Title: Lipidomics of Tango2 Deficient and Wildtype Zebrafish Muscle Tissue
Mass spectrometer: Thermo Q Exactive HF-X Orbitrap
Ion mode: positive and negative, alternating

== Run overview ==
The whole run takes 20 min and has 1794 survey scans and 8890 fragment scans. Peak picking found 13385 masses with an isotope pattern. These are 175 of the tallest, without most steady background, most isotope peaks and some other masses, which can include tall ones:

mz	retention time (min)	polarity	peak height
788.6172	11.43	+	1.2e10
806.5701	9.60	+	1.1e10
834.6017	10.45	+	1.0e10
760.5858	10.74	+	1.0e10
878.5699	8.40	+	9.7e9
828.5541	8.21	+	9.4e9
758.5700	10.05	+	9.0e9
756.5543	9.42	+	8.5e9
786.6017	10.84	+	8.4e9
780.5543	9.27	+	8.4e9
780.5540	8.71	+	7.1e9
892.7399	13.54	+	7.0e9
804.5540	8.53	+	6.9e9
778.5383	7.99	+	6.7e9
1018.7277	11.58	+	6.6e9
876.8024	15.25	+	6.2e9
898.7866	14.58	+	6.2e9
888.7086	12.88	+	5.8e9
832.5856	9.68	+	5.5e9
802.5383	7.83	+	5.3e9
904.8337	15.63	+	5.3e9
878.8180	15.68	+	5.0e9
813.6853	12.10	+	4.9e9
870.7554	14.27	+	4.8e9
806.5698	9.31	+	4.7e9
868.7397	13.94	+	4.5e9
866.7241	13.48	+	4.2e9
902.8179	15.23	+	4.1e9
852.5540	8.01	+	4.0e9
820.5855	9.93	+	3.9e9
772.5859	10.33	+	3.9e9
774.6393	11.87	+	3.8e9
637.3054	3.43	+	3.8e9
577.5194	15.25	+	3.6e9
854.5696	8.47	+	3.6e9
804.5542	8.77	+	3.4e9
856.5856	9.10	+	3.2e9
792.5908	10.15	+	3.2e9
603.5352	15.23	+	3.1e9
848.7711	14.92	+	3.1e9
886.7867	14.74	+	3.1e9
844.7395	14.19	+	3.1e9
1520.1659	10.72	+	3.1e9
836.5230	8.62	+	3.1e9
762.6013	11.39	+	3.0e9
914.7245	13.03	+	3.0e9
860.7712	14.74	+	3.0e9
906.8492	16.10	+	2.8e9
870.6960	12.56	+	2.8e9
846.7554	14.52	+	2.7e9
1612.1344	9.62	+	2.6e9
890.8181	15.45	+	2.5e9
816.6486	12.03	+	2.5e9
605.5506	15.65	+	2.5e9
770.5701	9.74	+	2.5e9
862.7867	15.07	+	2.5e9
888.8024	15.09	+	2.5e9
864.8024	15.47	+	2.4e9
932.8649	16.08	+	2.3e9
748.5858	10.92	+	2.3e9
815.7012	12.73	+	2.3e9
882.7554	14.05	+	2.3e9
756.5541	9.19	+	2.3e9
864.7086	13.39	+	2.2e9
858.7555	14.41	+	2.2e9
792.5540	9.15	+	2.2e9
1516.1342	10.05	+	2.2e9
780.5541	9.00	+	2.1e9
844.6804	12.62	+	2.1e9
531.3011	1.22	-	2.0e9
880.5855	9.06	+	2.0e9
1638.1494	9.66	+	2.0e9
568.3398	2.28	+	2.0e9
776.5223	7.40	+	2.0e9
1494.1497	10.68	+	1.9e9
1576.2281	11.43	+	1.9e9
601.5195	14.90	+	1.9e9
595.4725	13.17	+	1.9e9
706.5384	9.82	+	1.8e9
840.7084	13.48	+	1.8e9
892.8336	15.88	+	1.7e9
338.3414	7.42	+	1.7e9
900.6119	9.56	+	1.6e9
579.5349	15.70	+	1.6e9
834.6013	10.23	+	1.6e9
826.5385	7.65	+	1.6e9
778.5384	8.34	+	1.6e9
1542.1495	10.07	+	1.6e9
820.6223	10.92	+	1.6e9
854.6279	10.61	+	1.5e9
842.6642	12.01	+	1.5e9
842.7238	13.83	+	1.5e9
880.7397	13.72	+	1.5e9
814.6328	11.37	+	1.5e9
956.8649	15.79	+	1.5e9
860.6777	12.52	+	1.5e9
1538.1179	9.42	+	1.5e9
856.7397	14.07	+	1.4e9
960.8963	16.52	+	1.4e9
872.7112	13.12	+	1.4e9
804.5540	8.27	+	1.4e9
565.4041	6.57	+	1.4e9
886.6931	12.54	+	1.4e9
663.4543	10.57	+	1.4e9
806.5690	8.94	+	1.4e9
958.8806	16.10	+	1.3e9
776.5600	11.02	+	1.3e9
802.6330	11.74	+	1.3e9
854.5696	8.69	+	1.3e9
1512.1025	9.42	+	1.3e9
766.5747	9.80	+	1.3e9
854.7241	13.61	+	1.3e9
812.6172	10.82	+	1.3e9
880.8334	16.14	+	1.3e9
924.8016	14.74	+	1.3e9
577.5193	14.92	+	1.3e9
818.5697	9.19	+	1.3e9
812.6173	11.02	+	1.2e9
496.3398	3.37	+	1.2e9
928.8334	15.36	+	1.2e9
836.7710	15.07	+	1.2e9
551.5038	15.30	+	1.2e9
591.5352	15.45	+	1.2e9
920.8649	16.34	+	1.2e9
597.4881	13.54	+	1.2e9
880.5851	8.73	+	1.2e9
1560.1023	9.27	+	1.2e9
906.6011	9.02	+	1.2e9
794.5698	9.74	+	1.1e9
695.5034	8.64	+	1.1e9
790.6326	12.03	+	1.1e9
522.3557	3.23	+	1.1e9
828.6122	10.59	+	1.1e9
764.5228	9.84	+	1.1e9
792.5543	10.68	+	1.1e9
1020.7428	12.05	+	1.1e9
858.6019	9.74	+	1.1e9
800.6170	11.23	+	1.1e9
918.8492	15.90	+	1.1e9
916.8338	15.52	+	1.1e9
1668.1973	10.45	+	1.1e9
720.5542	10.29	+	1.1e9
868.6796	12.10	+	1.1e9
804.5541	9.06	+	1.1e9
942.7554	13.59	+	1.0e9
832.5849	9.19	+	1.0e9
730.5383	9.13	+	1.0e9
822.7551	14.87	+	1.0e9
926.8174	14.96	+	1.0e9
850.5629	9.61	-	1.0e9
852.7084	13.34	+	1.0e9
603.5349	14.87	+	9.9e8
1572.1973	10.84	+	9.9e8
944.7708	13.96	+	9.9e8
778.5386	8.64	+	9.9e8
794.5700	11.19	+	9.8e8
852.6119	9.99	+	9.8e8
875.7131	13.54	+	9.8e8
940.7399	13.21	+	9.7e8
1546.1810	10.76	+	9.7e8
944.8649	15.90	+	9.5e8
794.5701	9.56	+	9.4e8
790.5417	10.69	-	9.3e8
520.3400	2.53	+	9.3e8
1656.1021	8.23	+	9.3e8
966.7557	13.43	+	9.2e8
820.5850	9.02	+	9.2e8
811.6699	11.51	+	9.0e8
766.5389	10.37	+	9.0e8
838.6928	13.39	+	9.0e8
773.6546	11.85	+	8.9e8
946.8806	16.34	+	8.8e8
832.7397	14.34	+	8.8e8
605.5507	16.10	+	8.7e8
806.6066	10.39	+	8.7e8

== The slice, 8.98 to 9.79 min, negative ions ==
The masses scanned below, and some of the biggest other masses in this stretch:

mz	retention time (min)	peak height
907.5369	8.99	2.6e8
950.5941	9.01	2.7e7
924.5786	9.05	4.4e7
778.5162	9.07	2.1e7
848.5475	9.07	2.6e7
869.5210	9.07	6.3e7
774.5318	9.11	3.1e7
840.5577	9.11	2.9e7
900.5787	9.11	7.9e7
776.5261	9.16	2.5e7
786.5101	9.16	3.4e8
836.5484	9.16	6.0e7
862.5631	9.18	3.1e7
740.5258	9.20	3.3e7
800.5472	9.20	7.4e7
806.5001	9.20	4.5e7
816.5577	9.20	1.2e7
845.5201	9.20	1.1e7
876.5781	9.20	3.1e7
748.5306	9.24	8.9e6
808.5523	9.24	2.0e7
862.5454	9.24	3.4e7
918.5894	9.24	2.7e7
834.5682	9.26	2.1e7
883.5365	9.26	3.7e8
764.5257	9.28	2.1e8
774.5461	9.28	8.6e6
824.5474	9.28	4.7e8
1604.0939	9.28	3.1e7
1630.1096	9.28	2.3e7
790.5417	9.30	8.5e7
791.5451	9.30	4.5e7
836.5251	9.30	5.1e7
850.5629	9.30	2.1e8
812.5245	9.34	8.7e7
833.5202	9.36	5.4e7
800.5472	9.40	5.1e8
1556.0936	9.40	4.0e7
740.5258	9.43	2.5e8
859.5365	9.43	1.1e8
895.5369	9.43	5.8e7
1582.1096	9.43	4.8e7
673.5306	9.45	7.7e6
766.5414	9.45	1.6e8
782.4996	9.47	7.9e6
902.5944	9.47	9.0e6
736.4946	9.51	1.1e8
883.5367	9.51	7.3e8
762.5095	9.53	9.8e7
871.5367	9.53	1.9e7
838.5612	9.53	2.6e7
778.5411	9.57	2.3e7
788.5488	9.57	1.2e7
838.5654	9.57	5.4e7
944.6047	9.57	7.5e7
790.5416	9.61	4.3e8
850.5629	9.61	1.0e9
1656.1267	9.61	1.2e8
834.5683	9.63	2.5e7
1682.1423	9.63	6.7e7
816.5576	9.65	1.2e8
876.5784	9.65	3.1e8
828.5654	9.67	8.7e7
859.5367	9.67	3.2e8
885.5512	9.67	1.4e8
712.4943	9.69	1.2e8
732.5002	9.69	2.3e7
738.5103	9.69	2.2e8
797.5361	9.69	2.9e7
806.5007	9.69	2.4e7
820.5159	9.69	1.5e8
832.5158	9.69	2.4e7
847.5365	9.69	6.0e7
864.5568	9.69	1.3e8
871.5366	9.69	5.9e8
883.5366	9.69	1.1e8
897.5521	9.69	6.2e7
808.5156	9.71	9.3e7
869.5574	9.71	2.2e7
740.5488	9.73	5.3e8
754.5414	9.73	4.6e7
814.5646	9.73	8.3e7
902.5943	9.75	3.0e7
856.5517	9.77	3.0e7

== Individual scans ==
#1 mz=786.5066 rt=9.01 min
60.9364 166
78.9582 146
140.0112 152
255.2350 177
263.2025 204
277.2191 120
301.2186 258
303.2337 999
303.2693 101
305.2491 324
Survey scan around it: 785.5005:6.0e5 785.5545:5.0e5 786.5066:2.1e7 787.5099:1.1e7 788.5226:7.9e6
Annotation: Tentatively CCC=CCC=CCC=CCCCCCCCC(=O)OCC(COP(=O)(O)OCCN(C)C)OC(=O)CCCCCCCC=CCC=CCCCCC or a related isomer (C43H76NO8P, [M+Na-2H]-). Class: Glycerophospholipids. This ion alone may not settle the call.

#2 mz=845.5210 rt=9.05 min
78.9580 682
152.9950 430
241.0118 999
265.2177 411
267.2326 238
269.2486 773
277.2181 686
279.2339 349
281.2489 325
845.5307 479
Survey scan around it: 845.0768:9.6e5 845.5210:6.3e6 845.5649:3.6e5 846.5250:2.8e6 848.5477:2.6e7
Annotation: PI 35:3, C44H79O13P, [M-H]-; phosphatidylinositol by its class-specific fragments.

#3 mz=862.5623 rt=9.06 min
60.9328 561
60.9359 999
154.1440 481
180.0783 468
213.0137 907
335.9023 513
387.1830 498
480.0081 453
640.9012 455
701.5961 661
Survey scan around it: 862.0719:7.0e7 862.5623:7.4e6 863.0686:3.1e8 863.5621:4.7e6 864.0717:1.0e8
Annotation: Ion formula probably C48H81NO10P-. The spectrum may be mixed.

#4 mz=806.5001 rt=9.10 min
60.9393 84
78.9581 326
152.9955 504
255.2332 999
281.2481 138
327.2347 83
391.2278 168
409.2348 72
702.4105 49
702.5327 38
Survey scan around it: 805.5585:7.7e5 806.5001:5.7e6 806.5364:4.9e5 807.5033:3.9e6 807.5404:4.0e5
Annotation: Ion formula C44H73NO10P-; adduct and structure open. Class: Glycerophospholipids. This scan alone may not settle the call.

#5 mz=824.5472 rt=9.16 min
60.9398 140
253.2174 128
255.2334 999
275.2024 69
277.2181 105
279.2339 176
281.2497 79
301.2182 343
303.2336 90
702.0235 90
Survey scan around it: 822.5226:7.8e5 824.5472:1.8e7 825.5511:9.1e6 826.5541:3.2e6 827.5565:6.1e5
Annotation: Ion formula probably C45H79NO10P-.

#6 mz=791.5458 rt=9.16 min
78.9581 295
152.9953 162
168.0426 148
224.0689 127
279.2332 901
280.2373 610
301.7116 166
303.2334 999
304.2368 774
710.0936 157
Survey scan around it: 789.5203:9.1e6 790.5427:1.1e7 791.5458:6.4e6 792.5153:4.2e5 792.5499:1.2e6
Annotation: Ion formula C45H77NO8P-; adduct and structure open. What was isolated is the M+1 isotope of that ion.

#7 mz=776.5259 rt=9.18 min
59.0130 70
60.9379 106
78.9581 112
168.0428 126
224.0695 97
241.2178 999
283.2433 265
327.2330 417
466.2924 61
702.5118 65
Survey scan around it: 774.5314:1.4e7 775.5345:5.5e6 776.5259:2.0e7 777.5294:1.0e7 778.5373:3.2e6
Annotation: Ion C44H75NO8P-, likely [M-H]- of C44H76NO8P; structure open. Class: Glycerophospholipids.
Chance of each structure for C44H76NO8P [M-H]-:
CCC=CCC=CCC=CCC=CCC=CCC=CCCC(=O)OCC(COP(=O)(O)OCCN(C)C)OC(=O)CCCCCCCCCCCCCC 18%
CCC=CCC=CCC=CCC=CCC=CCC=CCCC(=O)OC(COC(=O)CCCCCCCCCCCCCC)COP(=O)(O)OCCN(C)C 17%
something else 65%

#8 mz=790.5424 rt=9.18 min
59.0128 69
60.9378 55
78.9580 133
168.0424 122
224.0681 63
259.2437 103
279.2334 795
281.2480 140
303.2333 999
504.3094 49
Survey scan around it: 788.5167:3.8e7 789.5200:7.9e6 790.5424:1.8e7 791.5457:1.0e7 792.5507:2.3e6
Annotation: Ion formula probably C45H77NO8P-. This ion alone may not settle the call.

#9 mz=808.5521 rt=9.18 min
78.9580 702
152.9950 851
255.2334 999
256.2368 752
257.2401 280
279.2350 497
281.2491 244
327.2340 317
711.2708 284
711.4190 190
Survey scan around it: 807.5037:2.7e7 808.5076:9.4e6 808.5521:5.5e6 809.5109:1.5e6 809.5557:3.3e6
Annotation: Ion formula probably C45H79NO9P-. This ion alone may not settle the call. The spectrum may be mixed.

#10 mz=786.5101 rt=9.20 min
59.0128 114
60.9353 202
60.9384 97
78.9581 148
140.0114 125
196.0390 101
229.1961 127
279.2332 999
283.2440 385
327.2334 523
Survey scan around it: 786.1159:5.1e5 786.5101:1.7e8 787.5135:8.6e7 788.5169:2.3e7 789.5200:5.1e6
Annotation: PE 18:2_22:6, C45H74NO8P, [M-H]-; phosphatidylethanolamine by its class-specific fragments.

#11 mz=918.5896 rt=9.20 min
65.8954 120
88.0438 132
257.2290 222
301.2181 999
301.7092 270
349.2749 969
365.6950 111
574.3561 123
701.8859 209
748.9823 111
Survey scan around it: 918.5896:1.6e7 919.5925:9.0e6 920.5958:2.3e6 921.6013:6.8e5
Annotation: Ion C51H85NO11P-, likely [M+HCOO]- of C50H84NO9P; structure open.
Chance of each structure for C50H84NO9P [M+HCOO]-:
CCC=CCC=CCC=CCC=CCC=CCCCC(=O)OC(COC(=O)CCCCCCCCCCc1oc(CCCCC)c(C)c1C)COP(=O)([O-])OCC[N+](C)(C)C (in silico) 7%
CCC=CCC=CCC=CCC=CCC=CCCCC(=O)OCC(COP(=O)([O-])OCC[N+](C)(C)C)OC(=O)CCCCCCCCCCc1oc(CCCCC)c(C)c1C (in silico) 4%
something else 89%

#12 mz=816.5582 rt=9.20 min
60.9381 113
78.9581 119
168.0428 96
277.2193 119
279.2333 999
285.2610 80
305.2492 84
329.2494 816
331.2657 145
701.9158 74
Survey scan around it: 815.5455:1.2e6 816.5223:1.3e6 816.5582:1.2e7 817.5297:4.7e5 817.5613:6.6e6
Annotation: Ion formula probably C47H79NO8P-. This ion alone may not settle the call.

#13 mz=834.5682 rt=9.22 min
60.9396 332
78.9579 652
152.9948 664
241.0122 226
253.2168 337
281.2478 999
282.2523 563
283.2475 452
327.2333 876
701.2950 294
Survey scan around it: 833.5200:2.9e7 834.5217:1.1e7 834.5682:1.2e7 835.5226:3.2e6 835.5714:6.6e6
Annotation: Ion formula probably C47H81NO9P-. This ion alone may not settle the call.

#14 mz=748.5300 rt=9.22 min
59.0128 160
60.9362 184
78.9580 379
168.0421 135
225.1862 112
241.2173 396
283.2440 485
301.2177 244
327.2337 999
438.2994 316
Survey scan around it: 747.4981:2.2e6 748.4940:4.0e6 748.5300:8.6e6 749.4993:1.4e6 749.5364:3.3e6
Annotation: Peaks explained: 438.2994 C21H45NO6P-, 327.2337 C22H31O2-, 301.2177 C20H29O2-, 283.2440 C21H31-, 225.1862 C14H25O2-. Ion C43H75NO7P-, likely [M-H]- of C43H76NO7P; structure open. Class: Glycerophospholipids.

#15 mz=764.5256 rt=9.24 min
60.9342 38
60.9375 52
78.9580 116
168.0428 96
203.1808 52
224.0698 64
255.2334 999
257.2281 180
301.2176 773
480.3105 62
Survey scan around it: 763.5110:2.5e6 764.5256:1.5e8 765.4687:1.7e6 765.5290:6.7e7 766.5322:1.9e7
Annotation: Tentatively CCC=CCC=CCC=CCC=CCC=CCCCC(=O)OCC(COP(=O)(O)OCCN(C)C)OC(=O)CCCCCCCCCCCCCCC or a related isomer (C43H76NO8P, [M-H]-). Class: Glycerophospholipids.
Chance of each structure for C43H76NO8P [M-H]-:
CCC=CCC=CCC=CCC=CCC=CCCCC(=O)OC(COC(=O)CCCCCCCCCCCCCCC)COP(=O)(O)OCCN(C)C 18%
CCC=CCC=CCC=CCC=CCC=CCCCC(=O)OCC(COP(=O)(O)OCCN(C)C)OC(=O)CCCCCCCCCCCCCCC 18%
CCC=CCC=CCC=CCC=CCCCCC(=O)OCC(COP(=O)(O)OCCN(C)C)OC(=O)CCCCCCCC=CCCCCCCCC 3%
something else 61%

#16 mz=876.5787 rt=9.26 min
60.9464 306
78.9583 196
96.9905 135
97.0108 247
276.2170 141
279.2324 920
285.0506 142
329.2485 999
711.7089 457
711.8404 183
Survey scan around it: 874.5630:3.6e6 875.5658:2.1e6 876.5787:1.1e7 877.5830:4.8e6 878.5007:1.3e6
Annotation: Ion formula probably C49H83NO10P-.

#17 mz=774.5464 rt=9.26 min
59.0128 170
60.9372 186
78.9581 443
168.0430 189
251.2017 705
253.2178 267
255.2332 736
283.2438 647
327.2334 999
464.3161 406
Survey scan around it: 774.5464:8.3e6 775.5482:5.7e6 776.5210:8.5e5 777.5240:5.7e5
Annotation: Ion C45H77NO7P-, likely [M-H]- of C45H78NO7P; structure open. Class: Glycerophospholipids.

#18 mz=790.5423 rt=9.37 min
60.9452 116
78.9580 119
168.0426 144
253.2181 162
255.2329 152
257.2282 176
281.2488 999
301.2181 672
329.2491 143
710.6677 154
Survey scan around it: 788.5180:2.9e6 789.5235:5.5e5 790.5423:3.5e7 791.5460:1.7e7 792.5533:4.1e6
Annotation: Ion formula probably C45H77NO8P-. This ion alone may not settle the call.

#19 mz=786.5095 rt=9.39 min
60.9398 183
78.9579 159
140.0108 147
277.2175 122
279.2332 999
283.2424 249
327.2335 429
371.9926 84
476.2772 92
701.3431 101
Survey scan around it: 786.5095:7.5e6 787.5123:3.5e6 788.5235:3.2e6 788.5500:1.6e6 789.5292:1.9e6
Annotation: Ion C43H74NNaO8P-, likely [M+Na-2H]- of C43H76NO8P; structure open. This ion alone may not settle the call.

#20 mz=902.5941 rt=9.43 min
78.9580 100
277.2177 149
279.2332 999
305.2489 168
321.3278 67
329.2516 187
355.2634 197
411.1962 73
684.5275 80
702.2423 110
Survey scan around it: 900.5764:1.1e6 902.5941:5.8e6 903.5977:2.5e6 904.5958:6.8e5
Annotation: Ion C51H85NO10P-, likely [M+HCOO]- of C50H84NO8P; structure open.

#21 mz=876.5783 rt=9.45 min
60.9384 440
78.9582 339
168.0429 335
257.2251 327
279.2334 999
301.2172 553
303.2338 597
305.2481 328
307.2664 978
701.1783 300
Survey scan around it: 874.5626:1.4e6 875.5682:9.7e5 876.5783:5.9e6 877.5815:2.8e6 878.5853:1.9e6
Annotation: Ion formula C49H83NO10P-; adduct and structure open. This scan alone may not settle the call.

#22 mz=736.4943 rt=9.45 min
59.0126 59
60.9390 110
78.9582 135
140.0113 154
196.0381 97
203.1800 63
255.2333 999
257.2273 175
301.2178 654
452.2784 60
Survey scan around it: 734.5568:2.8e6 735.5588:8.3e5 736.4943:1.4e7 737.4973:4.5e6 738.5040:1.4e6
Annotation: Fragments are those of a phosphatidylethanolamine. Mass fits PE 16:0_20:5, C41H72NO8P, as [M-H]-. Chain lengths come from the fragments; sn-positions and double-bond positions are open.

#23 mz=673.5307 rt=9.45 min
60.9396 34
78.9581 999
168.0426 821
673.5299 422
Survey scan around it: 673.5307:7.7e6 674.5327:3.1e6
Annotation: Ion formula probably C37H74N2O6P-. This scan alone may not settle the call.

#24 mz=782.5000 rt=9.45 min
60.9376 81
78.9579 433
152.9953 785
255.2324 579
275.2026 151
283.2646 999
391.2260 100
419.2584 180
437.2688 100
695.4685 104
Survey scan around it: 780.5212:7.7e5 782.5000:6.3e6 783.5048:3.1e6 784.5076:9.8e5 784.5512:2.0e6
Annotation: PS 36:4, C42H74NO10P, [M-H]-; phosphatidylserine by its class-specific fragments.

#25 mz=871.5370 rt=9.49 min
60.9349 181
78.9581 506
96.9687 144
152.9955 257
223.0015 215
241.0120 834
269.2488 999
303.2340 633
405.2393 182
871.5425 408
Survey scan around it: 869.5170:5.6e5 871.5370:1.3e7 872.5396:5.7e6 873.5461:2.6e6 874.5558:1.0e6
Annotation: Fragments are those of a phosphatidylinositol. Mass fits PI 17:0_20:4, C46H81O13P, as [M-H]-.

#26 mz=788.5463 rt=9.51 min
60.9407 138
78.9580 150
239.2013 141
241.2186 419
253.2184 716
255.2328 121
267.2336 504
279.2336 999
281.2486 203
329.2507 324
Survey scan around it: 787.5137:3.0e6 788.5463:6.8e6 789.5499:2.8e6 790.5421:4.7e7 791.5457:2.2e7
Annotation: Lipid: PC 33:2 (C41H78NO8P, [M+HCOO]-). Sum composition; the individual chains are not resolved.

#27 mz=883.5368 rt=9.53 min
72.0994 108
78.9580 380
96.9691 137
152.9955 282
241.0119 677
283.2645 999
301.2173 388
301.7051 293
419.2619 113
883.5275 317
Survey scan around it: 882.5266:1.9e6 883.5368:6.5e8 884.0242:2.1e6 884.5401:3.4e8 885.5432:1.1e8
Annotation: PI 18:0_20:5, C47H81O13P, [M-H]-; phosphatidylinositol by its class-specific fragments.

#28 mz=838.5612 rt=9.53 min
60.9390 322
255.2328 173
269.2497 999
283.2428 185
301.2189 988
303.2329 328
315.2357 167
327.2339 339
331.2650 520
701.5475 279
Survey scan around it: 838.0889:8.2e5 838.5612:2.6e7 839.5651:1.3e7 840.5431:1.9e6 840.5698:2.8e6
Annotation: Ion formula C46H81NO10P-; adduct and structure open. Class: Glycerophospholipids.

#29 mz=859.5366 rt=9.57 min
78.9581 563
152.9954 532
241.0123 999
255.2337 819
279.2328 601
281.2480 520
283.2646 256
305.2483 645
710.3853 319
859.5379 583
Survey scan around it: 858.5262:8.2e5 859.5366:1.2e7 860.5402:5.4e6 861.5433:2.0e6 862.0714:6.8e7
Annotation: phosphatidylinositol; PI 36:3; C45H81O13P; [M-H]-.

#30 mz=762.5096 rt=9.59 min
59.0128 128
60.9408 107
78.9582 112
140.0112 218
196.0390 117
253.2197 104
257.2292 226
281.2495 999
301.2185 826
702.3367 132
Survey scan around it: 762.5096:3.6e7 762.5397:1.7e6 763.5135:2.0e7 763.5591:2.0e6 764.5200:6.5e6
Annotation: Assigned product ions: 301.2185 C20H29O2-, 281.2495 C18H33O2-, 257.2292 C19H29-, 196.0390 C5H11NO5P-. PE 18:1_20:5, C43H74NO8P, [M-H]-; phosphatidylethanolamine by its class-specific fragments.

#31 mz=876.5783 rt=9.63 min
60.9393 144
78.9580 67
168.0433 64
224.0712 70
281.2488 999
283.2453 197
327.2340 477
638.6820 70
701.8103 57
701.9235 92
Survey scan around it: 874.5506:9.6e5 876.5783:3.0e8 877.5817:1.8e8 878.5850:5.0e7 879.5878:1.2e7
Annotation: Assigned product ions: 327.2340 C22H31O2-, 281.2488 C18H33O2-. Ion C49H83NO10P-, likely [M+HCOO]- of C48H82NO8P; structure open.

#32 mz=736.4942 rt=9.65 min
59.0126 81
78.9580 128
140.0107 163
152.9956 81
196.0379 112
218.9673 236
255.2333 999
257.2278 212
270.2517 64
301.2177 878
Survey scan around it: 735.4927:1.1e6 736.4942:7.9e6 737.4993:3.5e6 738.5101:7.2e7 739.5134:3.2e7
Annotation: Lipid: PE 16:0_20:5 (C41H72NO8P, [M-H]-).

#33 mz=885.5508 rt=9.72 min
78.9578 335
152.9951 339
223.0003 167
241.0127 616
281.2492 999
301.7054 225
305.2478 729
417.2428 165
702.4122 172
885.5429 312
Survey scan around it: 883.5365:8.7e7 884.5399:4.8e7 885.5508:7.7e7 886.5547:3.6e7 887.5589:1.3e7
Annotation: Fragment formulas: 417.2428 C21H38O6P-, 281.2492 C18H33O2-, 241.0127 C6H10O8P-. [M-H]- of PI 18:1_20:3, C47H83O13P (rule-based lipid annotation).

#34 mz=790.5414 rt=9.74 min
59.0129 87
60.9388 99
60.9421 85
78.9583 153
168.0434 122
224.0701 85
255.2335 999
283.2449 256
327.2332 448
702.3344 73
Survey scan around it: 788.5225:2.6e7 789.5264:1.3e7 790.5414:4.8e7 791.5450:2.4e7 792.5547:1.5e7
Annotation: Ion C45H77NO8P-, likely [M-H]- of C45H78NO8P; structure open. Class: Glycerophospholipids.
Chance of each structure for C45H78NO8P [M-H]-:
PE-NMe2(16:0/22:6(4Z,7Z,10Z,13Z,16Z,19Z)), CCC=CCC=CCC=CCC=CCC=CCC=CCCC(=O)OC(COC(=O)CCCCCCCCCCCCCCC)COP(=O)(O)OCCN(C)C 22%
PE-NMe2(22:6(4Z,7Z,10Z,13Z,16Z,19Z)/16:0), CCC=CCC=CCC=CCC=CCC=CCC=CCCC(=O)OCC(COP(=O)(O)OCCN(C)C)OC(=O)CCCCCCCCCCCCCCC 17%
something else 61%

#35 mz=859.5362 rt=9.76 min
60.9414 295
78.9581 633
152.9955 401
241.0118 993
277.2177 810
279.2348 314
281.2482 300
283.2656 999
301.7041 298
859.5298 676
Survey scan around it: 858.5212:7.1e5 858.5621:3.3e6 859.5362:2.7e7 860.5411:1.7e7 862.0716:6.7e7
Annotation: Fragment formulas: 283.2656 C18H35O2-, 279.2348 C18H31O2-, 277.2177 C18H29O2-. phosphatidylinositol; PI 36:3; C45H81O13P; [M-H]-.

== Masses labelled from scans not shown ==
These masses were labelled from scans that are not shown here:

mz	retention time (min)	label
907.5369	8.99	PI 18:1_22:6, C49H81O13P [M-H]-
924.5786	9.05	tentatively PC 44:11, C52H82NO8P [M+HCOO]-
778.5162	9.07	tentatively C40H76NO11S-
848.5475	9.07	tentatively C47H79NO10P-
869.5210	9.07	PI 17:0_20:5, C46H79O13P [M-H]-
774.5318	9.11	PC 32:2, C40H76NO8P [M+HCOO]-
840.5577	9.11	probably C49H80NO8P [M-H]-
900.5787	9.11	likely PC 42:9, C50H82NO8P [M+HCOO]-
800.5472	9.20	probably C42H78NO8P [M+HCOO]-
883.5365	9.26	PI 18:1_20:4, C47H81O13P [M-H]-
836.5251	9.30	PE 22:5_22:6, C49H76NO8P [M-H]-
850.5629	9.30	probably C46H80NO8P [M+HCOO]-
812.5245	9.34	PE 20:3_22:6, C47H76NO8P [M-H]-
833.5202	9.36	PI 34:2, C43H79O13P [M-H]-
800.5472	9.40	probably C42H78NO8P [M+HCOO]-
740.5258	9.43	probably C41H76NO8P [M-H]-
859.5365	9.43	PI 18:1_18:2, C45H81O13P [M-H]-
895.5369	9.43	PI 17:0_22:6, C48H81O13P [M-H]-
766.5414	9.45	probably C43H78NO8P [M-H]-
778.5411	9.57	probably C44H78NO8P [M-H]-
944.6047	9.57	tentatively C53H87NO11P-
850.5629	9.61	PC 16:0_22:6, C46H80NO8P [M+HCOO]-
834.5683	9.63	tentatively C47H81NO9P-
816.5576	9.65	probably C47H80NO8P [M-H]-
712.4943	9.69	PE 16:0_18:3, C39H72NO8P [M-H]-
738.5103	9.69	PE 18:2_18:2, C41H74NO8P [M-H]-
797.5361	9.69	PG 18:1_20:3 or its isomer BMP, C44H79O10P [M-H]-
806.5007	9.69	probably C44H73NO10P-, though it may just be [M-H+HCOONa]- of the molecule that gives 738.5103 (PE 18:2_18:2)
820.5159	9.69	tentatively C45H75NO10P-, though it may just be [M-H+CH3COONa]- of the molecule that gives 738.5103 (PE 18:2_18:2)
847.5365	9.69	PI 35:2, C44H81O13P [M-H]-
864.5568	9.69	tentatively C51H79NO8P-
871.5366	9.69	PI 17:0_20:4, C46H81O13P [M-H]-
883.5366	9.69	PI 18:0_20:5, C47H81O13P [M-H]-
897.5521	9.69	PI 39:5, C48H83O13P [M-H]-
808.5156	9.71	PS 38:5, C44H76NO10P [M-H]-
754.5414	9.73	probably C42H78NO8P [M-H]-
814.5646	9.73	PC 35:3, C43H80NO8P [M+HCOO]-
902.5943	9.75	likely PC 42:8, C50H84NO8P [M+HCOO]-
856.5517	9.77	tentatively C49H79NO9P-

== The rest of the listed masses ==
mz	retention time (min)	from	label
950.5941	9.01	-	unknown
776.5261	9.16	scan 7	probably C44H76NO8P [M-H]-
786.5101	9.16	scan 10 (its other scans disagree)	PE 18:2_22:6, C45H74NO8P [M-H]-
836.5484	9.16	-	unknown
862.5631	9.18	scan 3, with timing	probably [M+HCOO]- of the molecule that gives 876.5781 (tentatively C47H80NO8P)
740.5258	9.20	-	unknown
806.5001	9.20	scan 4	probably C44H73NO10P-
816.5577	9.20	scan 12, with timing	probably [M-H]- of the molecule that gives 876.5781 (tentatively C47H80NO8P)
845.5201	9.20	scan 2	PI 35:3, C44H79O13P [M-H]-
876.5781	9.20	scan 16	tentatively C49H83NO10P-, which with 816.5577 and 862.5631 fits [M+CH3COO]- of C47H80NO8P
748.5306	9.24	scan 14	probably C43H76NO7P [M-H]-
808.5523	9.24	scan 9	tentatively C45H79NO9P- (the spectrum may be mixed)
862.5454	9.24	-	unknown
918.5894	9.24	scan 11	probably C50H84NO9P [M+HCOO]-
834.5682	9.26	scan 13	tentatively C47H81NO9P-
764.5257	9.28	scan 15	tentatively CCC=CCC=CCC=CCC=CCC=CCCCC(=O)OCC(COP(=O)(O)OCCN(C)C)OC(=O)CCCCCCCCCCCCCCC or an isomer, C43H76NO8P [M-H]-
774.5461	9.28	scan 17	probably C45H78NO7P [M-H]-
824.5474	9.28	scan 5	tentatively C45H79NO10P-
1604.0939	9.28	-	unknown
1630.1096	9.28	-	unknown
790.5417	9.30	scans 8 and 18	tentatively C45H77NO8P-
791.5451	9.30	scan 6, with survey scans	probably an isotope peak of 790.5417
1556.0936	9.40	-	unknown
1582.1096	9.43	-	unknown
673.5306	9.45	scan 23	tentatively C37H74N2O6P-
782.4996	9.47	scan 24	PS 36:4, C42H74NO10P [M-H]-
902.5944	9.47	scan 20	probably C50H84NO8P [M+HCOO]-
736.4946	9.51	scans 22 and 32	PE 16:0_20:5, C41H72NO8P [M-H]-
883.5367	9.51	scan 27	PI 18:0_20:5, C47H81O13P [M-H]-
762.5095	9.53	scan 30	PE 18:1_20:5, C43H74NO8P [M-H]-
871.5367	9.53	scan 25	PI 17:0_20:4, C46H81O13P [M-H]-
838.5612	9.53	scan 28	C46H81NO10P-
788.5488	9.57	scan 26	PC 33:2, C41H78NO8P [M+HCOO]-
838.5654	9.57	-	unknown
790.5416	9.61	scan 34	probably C45H78NO8P [M-H]-
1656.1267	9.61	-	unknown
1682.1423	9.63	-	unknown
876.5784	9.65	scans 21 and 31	probably C48H82NO8P [M+HCOO]-
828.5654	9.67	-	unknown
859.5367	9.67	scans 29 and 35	PI 36:3, C45H81O13P [M-H]-
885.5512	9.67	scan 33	PI 18:1_20:3, C47H83O13P [M-H]-
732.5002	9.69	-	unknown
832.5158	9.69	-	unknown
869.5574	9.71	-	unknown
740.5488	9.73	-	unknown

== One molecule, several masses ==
- At 9.20 min, 3 masses probably come from one molecule, C47H80NO8P: 876.5781 [M+CH3COO]-, 816.5577 [M-H]- and 862.5631 [M+HCOO]-.